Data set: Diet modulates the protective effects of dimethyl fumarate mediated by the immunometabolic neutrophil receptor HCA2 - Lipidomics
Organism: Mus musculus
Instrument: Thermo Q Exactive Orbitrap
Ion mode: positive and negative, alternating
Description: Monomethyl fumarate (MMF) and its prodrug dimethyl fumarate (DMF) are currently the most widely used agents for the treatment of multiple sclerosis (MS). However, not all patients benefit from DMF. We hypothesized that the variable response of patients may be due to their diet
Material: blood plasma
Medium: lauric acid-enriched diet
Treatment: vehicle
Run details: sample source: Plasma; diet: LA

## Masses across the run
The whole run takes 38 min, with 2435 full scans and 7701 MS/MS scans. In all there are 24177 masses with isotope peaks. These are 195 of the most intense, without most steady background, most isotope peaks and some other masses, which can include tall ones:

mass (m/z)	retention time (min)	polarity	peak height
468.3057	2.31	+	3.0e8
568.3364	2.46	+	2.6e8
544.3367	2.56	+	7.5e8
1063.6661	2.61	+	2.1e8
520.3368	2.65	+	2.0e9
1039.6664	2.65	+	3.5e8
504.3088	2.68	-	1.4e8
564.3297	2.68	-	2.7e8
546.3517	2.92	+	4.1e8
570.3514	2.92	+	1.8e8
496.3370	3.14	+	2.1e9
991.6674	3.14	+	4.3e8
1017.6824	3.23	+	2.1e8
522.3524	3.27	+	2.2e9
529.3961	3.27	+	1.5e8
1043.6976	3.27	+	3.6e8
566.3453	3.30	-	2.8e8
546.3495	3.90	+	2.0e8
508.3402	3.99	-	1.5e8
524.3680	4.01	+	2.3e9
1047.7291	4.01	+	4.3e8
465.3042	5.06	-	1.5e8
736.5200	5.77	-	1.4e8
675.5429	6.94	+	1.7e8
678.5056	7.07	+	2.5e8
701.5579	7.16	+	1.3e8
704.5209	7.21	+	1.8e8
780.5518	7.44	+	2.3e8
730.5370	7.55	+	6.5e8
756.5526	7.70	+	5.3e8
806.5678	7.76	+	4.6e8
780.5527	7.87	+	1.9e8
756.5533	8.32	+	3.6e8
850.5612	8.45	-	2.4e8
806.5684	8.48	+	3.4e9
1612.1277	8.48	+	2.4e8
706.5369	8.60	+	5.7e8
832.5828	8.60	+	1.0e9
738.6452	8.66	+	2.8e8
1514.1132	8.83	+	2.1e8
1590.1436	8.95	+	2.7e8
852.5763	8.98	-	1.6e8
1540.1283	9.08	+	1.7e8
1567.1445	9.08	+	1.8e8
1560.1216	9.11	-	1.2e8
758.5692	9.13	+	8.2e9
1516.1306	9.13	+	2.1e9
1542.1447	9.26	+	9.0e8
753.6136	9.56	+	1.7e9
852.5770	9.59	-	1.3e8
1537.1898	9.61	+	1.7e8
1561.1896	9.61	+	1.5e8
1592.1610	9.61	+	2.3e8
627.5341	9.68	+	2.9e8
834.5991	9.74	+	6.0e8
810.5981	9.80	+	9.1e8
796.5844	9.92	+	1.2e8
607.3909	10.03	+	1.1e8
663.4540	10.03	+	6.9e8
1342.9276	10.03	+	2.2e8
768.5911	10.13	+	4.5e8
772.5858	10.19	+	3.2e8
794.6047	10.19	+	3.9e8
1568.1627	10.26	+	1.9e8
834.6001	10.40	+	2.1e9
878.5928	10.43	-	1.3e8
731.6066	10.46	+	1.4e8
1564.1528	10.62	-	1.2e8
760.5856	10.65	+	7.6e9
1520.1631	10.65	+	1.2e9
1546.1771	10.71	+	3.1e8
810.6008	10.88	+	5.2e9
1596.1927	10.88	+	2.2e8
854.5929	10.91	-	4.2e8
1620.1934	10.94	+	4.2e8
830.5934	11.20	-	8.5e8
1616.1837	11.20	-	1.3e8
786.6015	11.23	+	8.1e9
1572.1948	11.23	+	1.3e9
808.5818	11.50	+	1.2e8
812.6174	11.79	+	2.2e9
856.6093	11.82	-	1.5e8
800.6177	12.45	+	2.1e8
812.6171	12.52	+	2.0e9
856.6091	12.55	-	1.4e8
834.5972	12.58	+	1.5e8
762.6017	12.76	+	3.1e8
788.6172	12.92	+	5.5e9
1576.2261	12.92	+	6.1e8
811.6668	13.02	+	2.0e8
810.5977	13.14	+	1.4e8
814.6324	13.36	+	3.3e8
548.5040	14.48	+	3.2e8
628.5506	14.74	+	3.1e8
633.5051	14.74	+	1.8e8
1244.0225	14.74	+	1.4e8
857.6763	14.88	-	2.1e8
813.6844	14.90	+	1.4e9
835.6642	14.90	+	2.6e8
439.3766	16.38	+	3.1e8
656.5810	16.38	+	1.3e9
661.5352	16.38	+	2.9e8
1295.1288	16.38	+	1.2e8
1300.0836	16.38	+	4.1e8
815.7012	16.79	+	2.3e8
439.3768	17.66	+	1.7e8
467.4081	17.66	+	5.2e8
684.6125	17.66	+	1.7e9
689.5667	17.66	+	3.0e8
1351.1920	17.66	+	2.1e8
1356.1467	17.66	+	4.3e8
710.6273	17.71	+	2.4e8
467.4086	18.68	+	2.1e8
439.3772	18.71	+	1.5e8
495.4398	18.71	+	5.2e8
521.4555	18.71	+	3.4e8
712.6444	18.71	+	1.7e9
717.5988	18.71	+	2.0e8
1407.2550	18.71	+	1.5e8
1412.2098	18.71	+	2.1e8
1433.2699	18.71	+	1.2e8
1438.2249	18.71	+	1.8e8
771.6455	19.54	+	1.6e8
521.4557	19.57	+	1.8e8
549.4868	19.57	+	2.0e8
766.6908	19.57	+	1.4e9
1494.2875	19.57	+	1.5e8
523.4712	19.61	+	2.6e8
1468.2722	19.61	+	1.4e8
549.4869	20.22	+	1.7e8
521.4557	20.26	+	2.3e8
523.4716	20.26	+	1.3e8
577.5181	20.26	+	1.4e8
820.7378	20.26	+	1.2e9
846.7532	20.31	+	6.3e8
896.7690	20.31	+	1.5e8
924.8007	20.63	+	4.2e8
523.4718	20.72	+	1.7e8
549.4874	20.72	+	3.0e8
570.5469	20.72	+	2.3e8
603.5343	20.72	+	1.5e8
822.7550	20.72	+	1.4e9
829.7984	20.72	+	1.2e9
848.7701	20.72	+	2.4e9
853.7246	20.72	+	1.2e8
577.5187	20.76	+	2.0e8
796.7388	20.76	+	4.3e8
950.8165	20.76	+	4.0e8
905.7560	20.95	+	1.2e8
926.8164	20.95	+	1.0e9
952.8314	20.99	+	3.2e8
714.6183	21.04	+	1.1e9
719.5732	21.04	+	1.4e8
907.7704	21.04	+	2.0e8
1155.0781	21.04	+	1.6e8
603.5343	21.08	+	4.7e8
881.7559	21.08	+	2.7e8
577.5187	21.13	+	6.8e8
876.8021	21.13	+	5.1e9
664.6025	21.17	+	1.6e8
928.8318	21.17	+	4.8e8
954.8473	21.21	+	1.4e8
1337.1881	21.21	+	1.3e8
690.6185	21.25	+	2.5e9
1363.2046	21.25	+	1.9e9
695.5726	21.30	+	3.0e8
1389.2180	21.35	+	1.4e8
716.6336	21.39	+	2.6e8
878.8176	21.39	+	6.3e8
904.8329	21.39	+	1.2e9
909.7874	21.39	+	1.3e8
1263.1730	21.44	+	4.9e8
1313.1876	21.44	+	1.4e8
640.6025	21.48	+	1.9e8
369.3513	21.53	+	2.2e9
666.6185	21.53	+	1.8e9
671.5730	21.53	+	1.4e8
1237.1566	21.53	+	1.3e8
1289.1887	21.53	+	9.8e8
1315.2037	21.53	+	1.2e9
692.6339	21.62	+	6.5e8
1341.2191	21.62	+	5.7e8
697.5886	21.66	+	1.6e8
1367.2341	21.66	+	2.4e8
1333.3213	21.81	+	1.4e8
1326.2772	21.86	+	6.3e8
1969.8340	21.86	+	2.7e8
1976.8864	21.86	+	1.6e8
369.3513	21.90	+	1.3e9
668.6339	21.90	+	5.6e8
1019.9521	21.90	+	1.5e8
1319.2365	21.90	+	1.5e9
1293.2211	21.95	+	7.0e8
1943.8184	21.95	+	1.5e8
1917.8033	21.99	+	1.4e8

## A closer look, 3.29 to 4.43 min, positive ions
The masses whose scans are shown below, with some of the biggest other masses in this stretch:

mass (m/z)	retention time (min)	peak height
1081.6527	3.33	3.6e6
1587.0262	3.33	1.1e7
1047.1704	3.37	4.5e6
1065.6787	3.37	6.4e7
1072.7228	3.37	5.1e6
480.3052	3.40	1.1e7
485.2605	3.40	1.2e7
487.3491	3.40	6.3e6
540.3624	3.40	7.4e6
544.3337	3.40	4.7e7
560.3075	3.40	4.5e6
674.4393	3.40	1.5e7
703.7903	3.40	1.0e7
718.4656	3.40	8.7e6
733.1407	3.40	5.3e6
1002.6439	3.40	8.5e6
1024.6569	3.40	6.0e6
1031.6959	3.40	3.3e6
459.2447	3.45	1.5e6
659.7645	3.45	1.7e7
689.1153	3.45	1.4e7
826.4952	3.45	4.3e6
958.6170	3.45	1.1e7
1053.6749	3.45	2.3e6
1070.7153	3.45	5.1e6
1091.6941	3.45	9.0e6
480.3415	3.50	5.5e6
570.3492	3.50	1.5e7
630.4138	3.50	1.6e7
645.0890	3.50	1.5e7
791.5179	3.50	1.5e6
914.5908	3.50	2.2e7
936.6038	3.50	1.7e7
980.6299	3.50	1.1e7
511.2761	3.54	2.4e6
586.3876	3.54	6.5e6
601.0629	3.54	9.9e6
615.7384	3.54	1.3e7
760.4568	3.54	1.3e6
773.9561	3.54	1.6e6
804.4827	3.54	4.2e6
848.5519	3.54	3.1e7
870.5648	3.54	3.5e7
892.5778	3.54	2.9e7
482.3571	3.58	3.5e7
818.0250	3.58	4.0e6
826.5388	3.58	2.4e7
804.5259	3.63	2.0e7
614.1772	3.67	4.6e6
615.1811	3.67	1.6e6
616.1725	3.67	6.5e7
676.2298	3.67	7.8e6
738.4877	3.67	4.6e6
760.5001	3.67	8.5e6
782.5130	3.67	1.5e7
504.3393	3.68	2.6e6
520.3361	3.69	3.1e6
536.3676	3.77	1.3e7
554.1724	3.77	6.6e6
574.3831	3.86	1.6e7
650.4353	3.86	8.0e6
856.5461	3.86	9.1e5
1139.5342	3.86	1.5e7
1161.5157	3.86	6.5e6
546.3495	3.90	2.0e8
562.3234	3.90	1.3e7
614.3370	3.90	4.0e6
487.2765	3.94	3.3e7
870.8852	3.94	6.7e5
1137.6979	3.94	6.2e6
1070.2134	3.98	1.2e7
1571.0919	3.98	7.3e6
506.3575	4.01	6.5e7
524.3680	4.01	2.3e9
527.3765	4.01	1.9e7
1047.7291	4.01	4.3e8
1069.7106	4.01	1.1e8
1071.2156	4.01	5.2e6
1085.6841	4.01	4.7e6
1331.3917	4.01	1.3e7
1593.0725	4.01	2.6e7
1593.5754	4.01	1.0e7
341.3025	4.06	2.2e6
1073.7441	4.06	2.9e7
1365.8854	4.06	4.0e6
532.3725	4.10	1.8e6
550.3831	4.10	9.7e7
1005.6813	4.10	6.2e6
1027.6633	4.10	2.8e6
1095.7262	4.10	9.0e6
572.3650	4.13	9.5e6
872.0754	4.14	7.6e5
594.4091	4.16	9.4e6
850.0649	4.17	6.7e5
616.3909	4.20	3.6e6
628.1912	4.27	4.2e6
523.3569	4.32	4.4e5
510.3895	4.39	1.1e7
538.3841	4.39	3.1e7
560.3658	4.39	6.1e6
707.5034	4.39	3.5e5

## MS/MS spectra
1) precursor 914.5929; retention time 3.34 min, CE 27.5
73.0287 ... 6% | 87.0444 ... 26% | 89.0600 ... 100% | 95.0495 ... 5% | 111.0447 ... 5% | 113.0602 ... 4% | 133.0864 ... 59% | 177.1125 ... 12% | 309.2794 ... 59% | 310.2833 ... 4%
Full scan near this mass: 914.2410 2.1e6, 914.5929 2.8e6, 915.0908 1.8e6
Likely multiply charged ion. This ion alone may not settle the call. Confidence 0.90. The spectrum may be mixed.

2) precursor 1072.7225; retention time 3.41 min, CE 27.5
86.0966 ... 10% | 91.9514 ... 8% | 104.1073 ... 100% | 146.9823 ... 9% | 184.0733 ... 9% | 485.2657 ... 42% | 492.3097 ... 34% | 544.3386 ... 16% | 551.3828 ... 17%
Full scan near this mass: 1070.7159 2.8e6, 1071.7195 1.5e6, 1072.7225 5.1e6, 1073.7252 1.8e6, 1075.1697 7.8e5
Low-mass fragments fit 104.1073 C5H14NO+, 86.0966 C5H12N+. No confident formula. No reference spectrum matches.

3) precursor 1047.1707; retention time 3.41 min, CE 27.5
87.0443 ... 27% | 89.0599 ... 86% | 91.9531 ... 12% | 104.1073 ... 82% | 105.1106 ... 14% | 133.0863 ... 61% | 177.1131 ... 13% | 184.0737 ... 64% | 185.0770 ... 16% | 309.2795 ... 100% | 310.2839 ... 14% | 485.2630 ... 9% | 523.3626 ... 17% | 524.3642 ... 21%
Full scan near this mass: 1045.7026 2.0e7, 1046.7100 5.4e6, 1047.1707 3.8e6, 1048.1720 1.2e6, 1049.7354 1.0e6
Low-mass fragments fit 104.1073 C5H14NO+, 89.0599 C4H9O2+, 87.0443 C4H7O2+. No confident formula. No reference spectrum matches. The spectrum may be mixed.

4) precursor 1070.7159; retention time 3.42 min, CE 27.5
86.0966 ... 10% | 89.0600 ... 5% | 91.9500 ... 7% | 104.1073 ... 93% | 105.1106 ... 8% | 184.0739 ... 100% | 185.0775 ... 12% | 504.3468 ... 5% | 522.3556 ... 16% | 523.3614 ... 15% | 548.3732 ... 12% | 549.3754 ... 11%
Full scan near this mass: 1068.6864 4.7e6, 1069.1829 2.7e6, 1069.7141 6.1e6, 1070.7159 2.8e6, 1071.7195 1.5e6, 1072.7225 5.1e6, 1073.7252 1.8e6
Low-mass fragments fit 104.1073 C5H14NO+, 89.0600 C4H9O2+, 86.0966 C5H12N+. No confident formula. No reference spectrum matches.

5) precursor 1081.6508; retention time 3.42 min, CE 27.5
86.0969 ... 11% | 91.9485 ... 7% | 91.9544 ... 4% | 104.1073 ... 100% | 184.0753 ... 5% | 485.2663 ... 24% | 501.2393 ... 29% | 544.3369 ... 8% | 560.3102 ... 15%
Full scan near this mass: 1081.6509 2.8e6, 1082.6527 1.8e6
Ion formula probably C52H104KN2O14P2+. This ion alone may not settle the call. Confidence 0.77.
Peaks:
  86.0969: C5H12N+
  104.1073: C5H14NO+

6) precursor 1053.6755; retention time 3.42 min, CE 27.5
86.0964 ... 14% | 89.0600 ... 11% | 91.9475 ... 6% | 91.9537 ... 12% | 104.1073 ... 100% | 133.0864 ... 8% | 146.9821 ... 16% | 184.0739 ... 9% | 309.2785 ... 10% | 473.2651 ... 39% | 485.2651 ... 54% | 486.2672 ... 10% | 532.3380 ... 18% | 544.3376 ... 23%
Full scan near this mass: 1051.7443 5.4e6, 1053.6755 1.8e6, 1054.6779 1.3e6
Low-mass fragments fit 104.1073 C5H14NO+, 89.0600 C4H9O2+, 86.0964 C5H12N+. No confident formula. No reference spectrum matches.

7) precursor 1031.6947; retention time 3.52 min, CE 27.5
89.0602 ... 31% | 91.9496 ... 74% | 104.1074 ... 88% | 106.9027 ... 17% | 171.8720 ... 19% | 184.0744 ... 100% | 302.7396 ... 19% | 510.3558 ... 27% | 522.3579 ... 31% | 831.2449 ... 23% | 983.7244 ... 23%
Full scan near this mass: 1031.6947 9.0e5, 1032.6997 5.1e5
Low-mass fragments fit 104.1074 C5H14NO+, 89.0602 C4H9O2+. No confident formula. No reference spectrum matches.

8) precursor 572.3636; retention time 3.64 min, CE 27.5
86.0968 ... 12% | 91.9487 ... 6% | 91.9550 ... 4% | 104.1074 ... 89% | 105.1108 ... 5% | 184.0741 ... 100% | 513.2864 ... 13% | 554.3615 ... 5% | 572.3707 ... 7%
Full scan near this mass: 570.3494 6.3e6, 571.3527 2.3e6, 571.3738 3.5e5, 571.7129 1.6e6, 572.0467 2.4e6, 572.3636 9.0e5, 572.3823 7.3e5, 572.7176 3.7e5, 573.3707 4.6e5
Low-mass fragments fit 104.1074 C5H14NO+, 86.0968 C5H12N+. No confident formula. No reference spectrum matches. The spectrum may be mixed.

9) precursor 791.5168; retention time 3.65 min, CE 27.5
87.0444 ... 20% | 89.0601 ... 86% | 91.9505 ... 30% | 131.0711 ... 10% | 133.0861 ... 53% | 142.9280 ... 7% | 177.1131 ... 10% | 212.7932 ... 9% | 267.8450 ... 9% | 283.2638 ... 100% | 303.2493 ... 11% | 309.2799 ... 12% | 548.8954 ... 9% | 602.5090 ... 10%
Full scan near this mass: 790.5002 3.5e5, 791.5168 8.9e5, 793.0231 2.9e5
Low-mass fragments fit 89.0601 C4H9O2+, 87.0444 C4H7O2+. No confident formula. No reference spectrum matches.

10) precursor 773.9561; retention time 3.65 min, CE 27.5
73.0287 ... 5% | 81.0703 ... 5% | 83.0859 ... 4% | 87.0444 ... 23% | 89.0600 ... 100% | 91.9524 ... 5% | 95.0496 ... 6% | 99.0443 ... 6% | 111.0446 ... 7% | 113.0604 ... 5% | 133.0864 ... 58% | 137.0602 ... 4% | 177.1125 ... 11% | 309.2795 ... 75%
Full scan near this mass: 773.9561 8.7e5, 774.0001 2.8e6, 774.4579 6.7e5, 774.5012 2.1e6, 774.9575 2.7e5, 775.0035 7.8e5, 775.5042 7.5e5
Low-mass fragments fit 89.0600 C4H9O2+, 87.0444 C4H7O2+, 81.0703 C6H9+, 73.0287 C3H5O2+. No confident formula. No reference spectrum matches. The spectrum may be mixed.

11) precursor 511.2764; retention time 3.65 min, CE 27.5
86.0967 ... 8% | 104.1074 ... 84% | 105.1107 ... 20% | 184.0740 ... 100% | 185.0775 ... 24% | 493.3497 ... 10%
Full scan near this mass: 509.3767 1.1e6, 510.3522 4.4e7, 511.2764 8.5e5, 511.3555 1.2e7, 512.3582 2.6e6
Low-mass fragments fit 104.1074 C5H14NO+, 86.0967 C5H12N+. No confident formula. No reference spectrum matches. The spectrum may be mixed.

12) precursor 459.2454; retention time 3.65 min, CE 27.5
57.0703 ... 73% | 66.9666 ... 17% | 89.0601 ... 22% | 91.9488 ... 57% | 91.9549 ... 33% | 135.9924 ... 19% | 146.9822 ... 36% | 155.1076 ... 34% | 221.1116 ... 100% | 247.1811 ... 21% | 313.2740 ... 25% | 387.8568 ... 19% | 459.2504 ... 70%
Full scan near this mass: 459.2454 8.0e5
Low-mass fragments fit 89.0601 C4H9O2+, 57.0703 C4H9+. No confident formula. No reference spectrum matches.

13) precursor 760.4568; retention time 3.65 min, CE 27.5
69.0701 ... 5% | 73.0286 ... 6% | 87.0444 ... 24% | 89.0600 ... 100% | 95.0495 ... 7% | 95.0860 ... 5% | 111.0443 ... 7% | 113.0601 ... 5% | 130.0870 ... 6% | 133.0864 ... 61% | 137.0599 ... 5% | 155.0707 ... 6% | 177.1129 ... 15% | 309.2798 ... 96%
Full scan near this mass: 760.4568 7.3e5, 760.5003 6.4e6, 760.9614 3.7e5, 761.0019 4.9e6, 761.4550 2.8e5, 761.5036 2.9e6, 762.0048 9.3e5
Low-mass fragments fit 89.0600 C4H9O2+, 87.0444 C4H7O2+, 73.0286 C3H5O2+, 69.0701 C5H9+. No confident formula. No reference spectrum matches. The spectrum may be mixed.

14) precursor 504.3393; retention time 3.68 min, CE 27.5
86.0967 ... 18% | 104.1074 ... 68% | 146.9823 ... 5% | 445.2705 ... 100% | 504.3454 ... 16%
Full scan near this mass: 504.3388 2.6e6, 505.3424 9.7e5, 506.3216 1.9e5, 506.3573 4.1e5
A weak lead: LPC O-16:0, C24H52NO6P, [M+Na]+. Confidence 0.64.
Peaks:
  86.0967: C5H12N+
  104.1074: C5H14NO+
  146.9823: C2H5NaO4P+
  445.2705: C21H43NaO6P+
  504.3454: C24H52NNaO6P+ (precursor)

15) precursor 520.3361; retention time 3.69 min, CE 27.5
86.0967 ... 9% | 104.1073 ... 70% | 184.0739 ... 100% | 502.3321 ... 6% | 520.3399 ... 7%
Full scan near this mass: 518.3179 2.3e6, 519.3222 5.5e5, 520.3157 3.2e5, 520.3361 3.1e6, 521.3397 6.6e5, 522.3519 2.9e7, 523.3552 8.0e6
A weak lead: LPC 18:2, C26H50NO7P, [M+H]+. Confidence 0.66.
Peaks:
  86.0967: C5H12N+
  104.1073: C5H14NO+
  184.0739: C5H15NO4P+
  502.3321: C26H49NO6P+
  520.3399: C26H51NO7P+ (precursor)

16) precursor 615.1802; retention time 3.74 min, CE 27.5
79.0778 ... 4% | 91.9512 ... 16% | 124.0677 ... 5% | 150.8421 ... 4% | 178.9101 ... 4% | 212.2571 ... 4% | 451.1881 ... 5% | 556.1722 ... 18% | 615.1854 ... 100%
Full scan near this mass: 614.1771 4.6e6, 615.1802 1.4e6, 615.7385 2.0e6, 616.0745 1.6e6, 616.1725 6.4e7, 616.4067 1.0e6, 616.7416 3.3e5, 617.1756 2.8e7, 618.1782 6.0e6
Tentative formulas, best first: C28H36N2NaO8S2+, score 0.13. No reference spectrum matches.

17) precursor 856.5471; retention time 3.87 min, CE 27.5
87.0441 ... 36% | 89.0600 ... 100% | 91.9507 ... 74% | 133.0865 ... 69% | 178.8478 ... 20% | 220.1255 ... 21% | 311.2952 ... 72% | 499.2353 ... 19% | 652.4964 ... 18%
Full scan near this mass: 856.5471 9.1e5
Low-mass fragments fit 89.0600 C4H9O2+, 87.0441 C4H7O2+. No confident formula. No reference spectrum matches.

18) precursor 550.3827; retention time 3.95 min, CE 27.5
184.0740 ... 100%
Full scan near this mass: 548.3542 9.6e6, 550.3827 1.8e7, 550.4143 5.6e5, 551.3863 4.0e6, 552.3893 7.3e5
Lipid LPC 20:1 (C28H56NO7P, [M+H]+); chains and positions are not fixed. Confidence 0.98.
Peaks:
  184.0740: C5H15NO4P+

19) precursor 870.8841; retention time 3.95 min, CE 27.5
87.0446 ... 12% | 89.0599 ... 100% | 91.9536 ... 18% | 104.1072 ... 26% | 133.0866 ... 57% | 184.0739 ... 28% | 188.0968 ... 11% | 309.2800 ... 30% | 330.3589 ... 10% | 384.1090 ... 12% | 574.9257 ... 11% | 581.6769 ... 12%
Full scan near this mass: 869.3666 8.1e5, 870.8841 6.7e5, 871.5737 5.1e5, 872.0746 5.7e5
Low-mass fragments fit 104.1072 C5H14NO+, 89.0599 C4H9O2+, 87.0446 C4H7O2+. No confident formula. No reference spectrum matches.

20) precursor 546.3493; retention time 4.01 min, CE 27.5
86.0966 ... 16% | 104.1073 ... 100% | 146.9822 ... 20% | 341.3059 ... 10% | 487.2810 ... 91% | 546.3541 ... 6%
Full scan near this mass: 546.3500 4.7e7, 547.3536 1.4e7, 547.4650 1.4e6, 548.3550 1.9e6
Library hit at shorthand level: LPC 18:0 | C26H54NO7P | [M+Na]+. The spectrum gives chain length, not branching or attachment site.
Peaks:
  86.0966: C5H12N+
  104.1073: C5H14NO+
  146.9822: C2H5NaO4P+
  341.3059: C21H41O3+
  487.2810: C23H45NaO7P+
  546.3541: C26H54NNaO7P+ (precursor)

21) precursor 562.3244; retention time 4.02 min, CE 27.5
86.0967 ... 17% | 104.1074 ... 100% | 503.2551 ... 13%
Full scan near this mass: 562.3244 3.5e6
Comes out with scan 20, and together they fit one molecule, C26H54NO7P, as [M+Na]+ there and [M+K]+ here. A weak lead: LPC 18:0, C26H54NO7P, [M+K]+. Confidence 0.56.
Peaks:
  86.0967: C5H12N+
  104.1074: C5H14NO+
  503.2551: C23H45KO7P+

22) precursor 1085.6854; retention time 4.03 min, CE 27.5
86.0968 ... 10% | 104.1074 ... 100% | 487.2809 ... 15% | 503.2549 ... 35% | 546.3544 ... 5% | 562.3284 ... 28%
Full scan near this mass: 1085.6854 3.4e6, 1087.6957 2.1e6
Ion formula probably C52H108KN2O14P2+. This ion alone may not settle the call. Confidence 0.73.
Peaks:
  86.0968: C5H12N+
  104.1074: C5H14NO+

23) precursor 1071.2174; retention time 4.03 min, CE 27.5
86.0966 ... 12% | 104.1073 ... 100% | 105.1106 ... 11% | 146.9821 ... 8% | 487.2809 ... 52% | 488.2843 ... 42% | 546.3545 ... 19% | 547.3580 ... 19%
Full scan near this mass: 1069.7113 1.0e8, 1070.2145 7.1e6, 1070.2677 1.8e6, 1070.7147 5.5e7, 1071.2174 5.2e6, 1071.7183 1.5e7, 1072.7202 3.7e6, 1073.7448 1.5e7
Low-mass fragments fit 104.1073 C5H14NO+, 86.0966 C5H12N+. No confident formula. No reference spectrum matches.

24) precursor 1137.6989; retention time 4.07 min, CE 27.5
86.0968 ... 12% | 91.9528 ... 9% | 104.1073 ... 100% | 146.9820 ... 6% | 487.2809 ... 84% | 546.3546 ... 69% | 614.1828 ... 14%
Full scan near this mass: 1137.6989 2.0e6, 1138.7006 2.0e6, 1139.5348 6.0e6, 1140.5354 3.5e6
Low-mass fragments fit 104.1073 C5H14NO+, 86.0968 C5H12N+. No confident formula. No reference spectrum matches.

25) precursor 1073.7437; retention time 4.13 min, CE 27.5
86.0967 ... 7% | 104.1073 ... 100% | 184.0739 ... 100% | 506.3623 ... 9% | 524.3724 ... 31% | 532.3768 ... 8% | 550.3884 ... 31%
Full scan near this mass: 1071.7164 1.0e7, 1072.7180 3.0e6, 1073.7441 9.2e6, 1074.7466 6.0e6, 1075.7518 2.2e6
Low-mass fragments fit 104.1073 C5H14NO+, 86.0967 C5H12N+. No confident formula. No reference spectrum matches.

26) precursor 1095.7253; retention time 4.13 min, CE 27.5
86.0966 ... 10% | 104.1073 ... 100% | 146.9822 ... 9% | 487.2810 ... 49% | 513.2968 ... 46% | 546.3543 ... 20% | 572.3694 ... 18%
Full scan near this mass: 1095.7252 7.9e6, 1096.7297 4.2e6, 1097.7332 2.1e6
Low-mass fragments fit 104.1073 C5H14NO+, 86.0966 C5H12N+. No confident formula. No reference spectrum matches.

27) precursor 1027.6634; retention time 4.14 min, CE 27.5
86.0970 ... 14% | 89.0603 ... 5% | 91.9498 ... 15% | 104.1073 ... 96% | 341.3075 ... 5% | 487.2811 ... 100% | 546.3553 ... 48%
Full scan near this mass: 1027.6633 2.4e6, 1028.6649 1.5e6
Low-mass fragments fit 104.1073 C5H14NO+, 89.0603 C4H9O2+, 86.0970 C5H12N+. No confident formula. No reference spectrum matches.

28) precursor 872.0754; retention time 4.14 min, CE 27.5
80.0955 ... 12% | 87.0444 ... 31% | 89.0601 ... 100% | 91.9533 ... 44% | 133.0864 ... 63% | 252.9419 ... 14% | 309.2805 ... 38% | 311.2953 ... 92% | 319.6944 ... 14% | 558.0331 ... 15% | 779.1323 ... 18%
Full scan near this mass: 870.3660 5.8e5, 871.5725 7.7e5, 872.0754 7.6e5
Low-mass fragments fit 89.0601 C4H9O2+, 87.0444 C4H7O2+. No confident formula. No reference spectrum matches.

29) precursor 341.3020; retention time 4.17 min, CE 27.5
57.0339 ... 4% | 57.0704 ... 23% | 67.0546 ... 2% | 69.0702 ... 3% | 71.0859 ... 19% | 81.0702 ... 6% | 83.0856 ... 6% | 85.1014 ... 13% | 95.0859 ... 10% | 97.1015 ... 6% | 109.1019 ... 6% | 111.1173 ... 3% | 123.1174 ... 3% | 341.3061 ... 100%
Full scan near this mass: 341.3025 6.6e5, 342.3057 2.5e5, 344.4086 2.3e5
Likely the lipid MG 18:0 (C21H42O4, [M+H-H2O]+). Confidence 0.73.
Peaks:
  57.0339: C3H5O+
  57.0704: C4H9+
  67.0546: C5H7+
  69.0702: C5H9+
  71.0859: C5H11+
  81.0702: C6H9+
  83.0856: C6H11+
  85.1014: C6H13+
  95.0859: C7H11+
  97.1015: C7H13+
  109.1019: C8H13+
  111.1173: C8H15+
  123.1174: C9H15+
  341.3061: C21H41O3+ (precursor)

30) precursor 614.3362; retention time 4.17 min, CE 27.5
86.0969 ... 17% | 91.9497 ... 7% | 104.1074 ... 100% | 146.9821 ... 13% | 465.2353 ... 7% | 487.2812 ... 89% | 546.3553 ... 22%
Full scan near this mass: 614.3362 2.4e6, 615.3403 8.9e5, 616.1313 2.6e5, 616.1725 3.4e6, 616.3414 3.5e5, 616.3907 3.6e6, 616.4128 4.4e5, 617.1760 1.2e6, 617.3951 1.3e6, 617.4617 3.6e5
Low-mass fragments fit 104.1074 C5H14NO+, 86.0969 C5H12N+. No confident formula. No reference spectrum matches.

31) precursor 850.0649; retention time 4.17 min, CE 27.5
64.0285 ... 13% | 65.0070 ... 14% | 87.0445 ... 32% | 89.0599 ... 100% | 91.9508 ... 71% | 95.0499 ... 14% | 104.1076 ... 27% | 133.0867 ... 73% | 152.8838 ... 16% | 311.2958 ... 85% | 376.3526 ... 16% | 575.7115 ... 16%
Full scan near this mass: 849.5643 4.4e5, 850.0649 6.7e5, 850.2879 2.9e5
Low-mass fragments fit 104.1076 C5H14NO+, 89.0599 C4H9O2+, 87.0445 C4H7O2+. No confident formula. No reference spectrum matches.

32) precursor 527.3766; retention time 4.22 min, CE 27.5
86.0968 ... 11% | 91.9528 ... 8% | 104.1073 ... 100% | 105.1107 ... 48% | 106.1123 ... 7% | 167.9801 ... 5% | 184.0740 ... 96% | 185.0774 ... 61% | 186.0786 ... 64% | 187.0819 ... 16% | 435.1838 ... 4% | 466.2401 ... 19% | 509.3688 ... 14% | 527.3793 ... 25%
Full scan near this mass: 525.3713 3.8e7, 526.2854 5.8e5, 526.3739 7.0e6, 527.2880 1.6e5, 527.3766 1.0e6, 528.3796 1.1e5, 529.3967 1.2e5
Neutral losses: H2O to 509.3688. Low-mass fragments fit 104.1073 C5H14NO+, 86.0968 C5H12N+. No confident formula. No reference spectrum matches.

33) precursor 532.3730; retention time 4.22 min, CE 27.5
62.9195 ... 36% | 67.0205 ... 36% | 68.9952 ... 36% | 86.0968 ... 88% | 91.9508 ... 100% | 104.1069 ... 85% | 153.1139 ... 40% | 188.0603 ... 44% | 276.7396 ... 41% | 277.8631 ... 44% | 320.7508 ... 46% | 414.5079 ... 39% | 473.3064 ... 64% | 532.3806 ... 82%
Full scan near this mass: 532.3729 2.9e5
The ion is C26H56NNaO6P+. A better scan would help confirm this.

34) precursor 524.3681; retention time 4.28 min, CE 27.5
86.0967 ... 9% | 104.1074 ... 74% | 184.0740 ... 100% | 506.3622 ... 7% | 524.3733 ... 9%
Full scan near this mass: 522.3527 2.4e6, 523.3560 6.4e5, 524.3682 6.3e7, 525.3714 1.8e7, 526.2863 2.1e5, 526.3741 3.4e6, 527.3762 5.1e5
LPC 18:0, C26H54NO7P, [M+H]+; lysophosphatidylcholine by its class-specific fragments.
Peaks:
  86.0967: C5H12N+
  104.1074: C5H14NO+
  184.0740: C5H15NO4P+
  506.3622: C26H53NO6P+
  524.3733: C26H55NO7P+ (precursor)

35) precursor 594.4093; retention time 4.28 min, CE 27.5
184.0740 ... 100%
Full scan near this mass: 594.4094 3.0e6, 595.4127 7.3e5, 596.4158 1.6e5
Likely the lipid PC 22:0 (C30H60NO8P, [M+H]+). Confidence 0.72.
Peaks:
  184.0740: C5H15NO4P+

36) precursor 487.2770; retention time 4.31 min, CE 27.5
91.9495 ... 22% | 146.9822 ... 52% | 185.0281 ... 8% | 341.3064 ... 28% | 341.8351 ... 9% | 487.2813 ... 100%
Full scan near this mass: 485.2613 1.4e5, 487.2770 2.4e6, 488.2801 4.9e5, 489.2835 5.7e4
C23H45NaO7P+; most likely C23H45O7P as [M+Na]+. No structure assigned. A better scan would help confirm this. Confidence 0.84.
Ranked candidates for C23H45O7P [M+Na]+:
  CCCCCCCCCCCCCCCCCC(=O)OCC(O)COP1(=O)OCCO1 (in silico) 15%
  other 85%
Peaks:
  146.9822: C2H5NaO4P+
  341.3064: C21H41O3+
  487.2813: C23H45NaO7P+ (precursor)

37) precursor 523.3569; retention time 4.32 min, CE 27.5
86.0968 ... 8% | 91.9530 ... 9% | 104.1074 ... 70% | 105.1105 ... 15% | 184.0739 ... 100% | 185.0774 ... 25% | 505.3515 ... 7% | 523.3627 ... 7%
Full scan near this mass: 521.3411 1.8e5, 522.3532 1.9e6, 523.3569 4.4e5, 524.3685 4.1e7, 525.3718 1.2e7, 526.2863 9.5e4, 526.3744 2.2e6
The ion is C26H53NO7P+. What was isolated is the M+1 isotope of that ion. Confidence 0.98.

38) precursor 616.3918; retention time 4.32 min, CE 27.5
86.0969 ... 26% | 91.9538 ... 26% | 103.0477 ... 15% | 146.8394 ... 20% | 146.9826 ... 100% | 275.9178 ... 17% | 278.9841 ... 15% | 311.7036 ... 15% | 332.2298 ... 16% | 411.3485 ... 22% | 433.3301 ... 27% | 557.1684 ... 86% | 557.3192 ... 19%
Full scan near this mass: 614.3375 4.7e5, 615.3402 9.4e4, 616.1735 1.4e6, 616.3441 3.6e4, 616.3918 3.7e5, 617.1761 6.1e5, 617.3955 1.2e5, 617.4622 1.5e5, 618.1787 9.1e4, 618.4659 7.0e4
Comes out with scan 35, and together they fit one molecule, C30H60NO8P, as [M+H]+ there and [M+Na]+ here. Likely the lipid PC 22:0 (C30H60NO8P, [M+Na]+). Confidence 0.82. The spectrum may be mixed.
Peaks:
  86.0969: C5H12N+
  146.9826: C2H5NaO4P+
  557.3192: C27H51NaO8P+

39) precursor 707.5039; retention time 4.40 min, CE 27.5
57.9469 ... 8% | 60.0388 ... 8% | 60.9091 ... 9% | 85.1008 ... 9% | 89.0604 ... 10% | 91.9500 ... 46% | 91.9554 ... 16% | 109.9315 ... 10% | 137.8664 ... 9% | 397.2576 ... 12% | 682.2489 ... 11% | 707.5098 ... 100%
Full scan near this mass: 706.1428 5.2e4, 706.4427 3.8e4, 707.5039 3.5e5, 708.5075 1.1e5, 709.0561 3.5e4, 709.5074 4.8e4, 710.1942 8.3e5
Low-mass fragments fit 89.0604 C4H9O2+, 85.1008 C6H13+. No confident formula. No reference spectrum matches.

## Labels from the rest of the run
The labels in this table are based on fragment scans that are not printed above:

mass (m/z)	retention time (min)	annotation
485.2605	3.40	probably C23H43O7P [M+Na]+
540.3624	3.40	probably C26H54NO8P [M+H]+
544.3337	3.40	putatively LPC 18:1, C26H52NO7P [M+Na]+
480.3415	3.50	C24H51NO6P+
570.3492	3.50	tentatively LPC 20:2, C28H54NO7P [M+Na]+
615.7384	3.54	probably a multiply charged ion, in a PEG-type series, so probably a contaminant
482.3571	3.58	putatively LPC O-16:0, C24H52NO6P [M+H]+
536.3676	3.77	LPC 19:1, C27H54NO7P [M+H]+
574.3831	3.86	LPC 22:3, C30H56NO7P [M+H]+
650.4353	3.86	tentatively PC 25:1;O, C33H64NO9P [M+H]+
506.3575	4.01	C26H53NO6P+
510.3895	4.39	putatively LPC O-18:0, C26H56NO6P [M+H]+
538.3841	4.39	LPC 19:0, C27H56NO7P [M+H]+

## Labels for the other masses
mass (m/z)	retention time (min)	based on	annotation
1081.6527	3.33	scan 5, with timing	probably [2M+K]+ of the molecule that gives 544.3337 (putatively LPC 18:1)
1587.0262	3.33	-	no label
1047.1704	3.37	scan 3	no label
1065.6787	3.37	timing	probably [2M+Na]+ of the molecule that gives 544.3337 (putatively LPC 18:1)
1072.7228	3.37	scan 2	no label
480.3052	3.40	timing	probably [M+NH4]+ of the molecule that gives 485.2605 (C23H43O7P)
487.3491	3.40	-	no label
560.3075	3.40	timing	probably [M+K]+ of the molecule that gives 544.3337 (putatively LPC 18:1)
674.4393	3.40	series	likely a PEG-type polymer or detergent, one of a series with steps of C2H4O
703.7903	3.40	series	likely a PEG-type polymer or detergent, one of a series with steps of C2H4O
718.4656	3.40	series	likely a PEG-type polymer or detergent, one of a series with steps of C2H4O
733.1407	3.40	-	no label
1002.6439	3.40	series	likely a PEG-type polymer or detergent, one of a series with steps of C2H4O
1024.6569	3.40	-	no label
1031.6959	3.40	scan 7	no label
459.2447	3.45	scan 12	no label
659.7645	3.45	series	likely a PEG-type polymer or detergent, one of a series with steps of C2H4O
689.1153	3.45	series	likely a PEG-type polymer or detergent, one of a series with steps of C2H4O
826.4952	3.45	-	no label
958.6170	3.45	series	likely a PEG-type polymer or detergent, one of a series with steps of C2H4O
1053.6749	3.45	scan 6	no label
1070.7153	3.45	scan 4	no label
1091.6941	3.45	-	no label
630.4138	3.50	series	likely a PEG-type polymer or detergent, one of a series with steps of C2H4O
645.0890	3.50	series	likely a PEG-type polymer or detergent, one of a series with steps of C2H4O
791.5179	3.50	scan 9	no label
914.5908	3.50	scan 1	probably a multiply charged ion, in a PEG-type series, so probably a contaminant
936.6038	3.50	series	likely a PEG-type polymer or detergent, one of a series with steps of C2H4O
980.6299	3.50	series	likely a PEG-type polymer or detergent, one of a series with steps of C2H4O
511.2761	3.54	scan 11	no label
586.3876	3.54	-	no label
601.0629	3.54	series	likely a PEG-type polymer or detergent, one of a series with steps of C2H4O
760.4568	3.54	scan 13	no label
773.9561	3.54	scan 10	no label
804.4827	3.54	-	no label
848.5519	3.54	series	likely a PEG-type polymer or detergent, one of a series with steps of C2H4O
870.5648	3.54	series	likely a PEG-type polymer or detergent, one of a series with steps of C2H4O
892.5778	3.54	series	likely a PEG-type polymer or detergent, one of a series with steps of C2H4O
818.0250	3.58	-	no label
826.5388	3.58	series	likely a PEG-type polymer or detergent, one of a series with steps of C2H4O
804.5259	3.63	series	likely a PEG-type polymer or detergent, one of a series with steps of C2H4O
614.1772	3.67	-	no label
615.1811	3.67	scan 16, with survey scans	probably an isotope peak of 614.1772
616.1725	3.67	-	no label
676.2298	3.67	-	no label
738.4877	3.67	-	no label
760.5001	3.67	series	likely a PEG-type polymer or detergent, one of a series with steps of C2H4O
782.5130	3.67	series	likely a PEG-type polymer or detergent, one of a series with steps of C2H4O
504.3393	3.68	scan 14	tentatively LPC O-16:0, C24H52NO6P [M+Na]+
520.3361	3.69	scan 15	tentatively LPC 18:2, C26H50NO7P [M+H]+
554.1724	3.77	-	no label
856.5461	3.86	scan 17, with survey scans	probably an isotope peak of 856.2090
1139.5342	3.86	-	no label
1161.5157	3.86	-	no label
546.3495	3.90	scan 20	putatively LPC 18:0, C26H54NO7P [M+Na]+
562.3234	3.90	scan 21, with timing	probably [M+K]+ of the molecule that gives 546.3495 (putatively LPC 18:0)
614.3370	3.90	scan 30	no label
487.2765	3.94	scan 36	probably C23H45O7P [M+Na]+
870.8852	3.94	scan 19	no label
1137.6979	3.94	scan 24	no label
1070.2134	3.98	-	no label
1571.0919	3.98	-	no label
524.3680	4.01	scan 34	LPC 18:0, C26H54NO7P [M+H]+
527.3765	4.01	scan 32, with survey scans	probably an isotope peak of 524.3680
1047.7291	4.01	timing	probably [2M+H]+ of the molecule that gives 524.3680 (LPC 18:0)
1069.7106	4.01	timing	probably [2M+Na]+ of the molecule that gives 524.3680 (LPC 18:0)
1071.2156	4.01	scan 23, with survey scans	probably an isotope peak of 1070.2134
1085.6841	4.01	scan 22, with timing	probably [2M+K]+ of the molecule that gives 524.3680 (LPC 18:0)
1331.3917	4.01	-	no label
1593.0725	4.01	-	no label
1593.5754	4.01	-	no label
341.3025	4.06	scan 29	likely MG 18:0, C21H42O4 [M+H-H2O]+
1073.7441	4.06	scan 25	no label
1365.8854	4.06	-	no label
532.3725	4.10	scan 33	probably C26H56NNaO6P+
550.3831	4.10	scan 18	LPC 20:1, C28H56NO7P [M+H]+
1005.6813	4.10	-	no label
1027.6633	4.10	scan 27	no label
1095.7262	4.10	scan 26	no label
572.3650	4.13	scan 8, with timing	probably [M+Na]+ of the molecule that gives 550.3831 (LPC 20:1)
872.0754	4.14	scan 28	no label
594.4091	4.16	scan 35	likely PC 22:0, C30H60NO8P [M+H]+
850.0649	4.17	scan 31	no label
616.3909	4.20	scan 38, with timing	probably [M+Na]+ of the molecule that gives 594.4091 (likely PC 22:0)
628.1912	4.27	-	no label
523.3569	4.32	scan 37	perhaps an isotope peak of C26H53NO7P+
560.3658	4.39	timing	probably [M+Na]+ of the molecule that gives 538.3841 (LPC 19:0)
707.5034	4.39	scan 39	no label

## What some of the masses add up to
- At 3.40 min, 4 masses probably come from one molecule, putatively LPC 18:1 (C26H52NO7P): 544.3337 [M+Na]+, 560.3075 [M+K]+, 1065.6787 [2M+Na]+ and 1081.6527 [2M+K]+.
- At 3.40 min, 2 masses probably come from one molecule, C23H43O7P: 485.2605 [M+Na]+ and 480.3052 [M+NH4]+.
- At 3.90 min, 2 masses probably come from one molecule, putatively LPC 18:0 (C26H54NO7P): 546.3495 [M+Na]+ and 562.3234 [M+K]+.
- At 4.01 min, 4 masses probably come from one molecule, LPC 18:0 (C26H54NO7P): 524.3680 [M+H]+, 1047.7291 [2M+H]+, 1069.7106 [2M+Na]+ and 1085.6841 [2M+K]+.
- At 4.10 min, 2 masses probably come from one molecule, LPC 20:1 (C28H56NO7P): 550.3831 [M+H]+ and 572.3650 [M+Na]+.
- At 4.16 min, 2 masses probably come from one molecule, likely PC 22:0 (C30H60NO8P): 594.4091 [M+H]+ and 616.3909 [M+Na]+.
- At 4.39 min, 2 masses probably come from one molecule, LPC 19:0 (C27H56NO7P): 538.3841 [M+H]+ and 560.3658 [M+Na]+.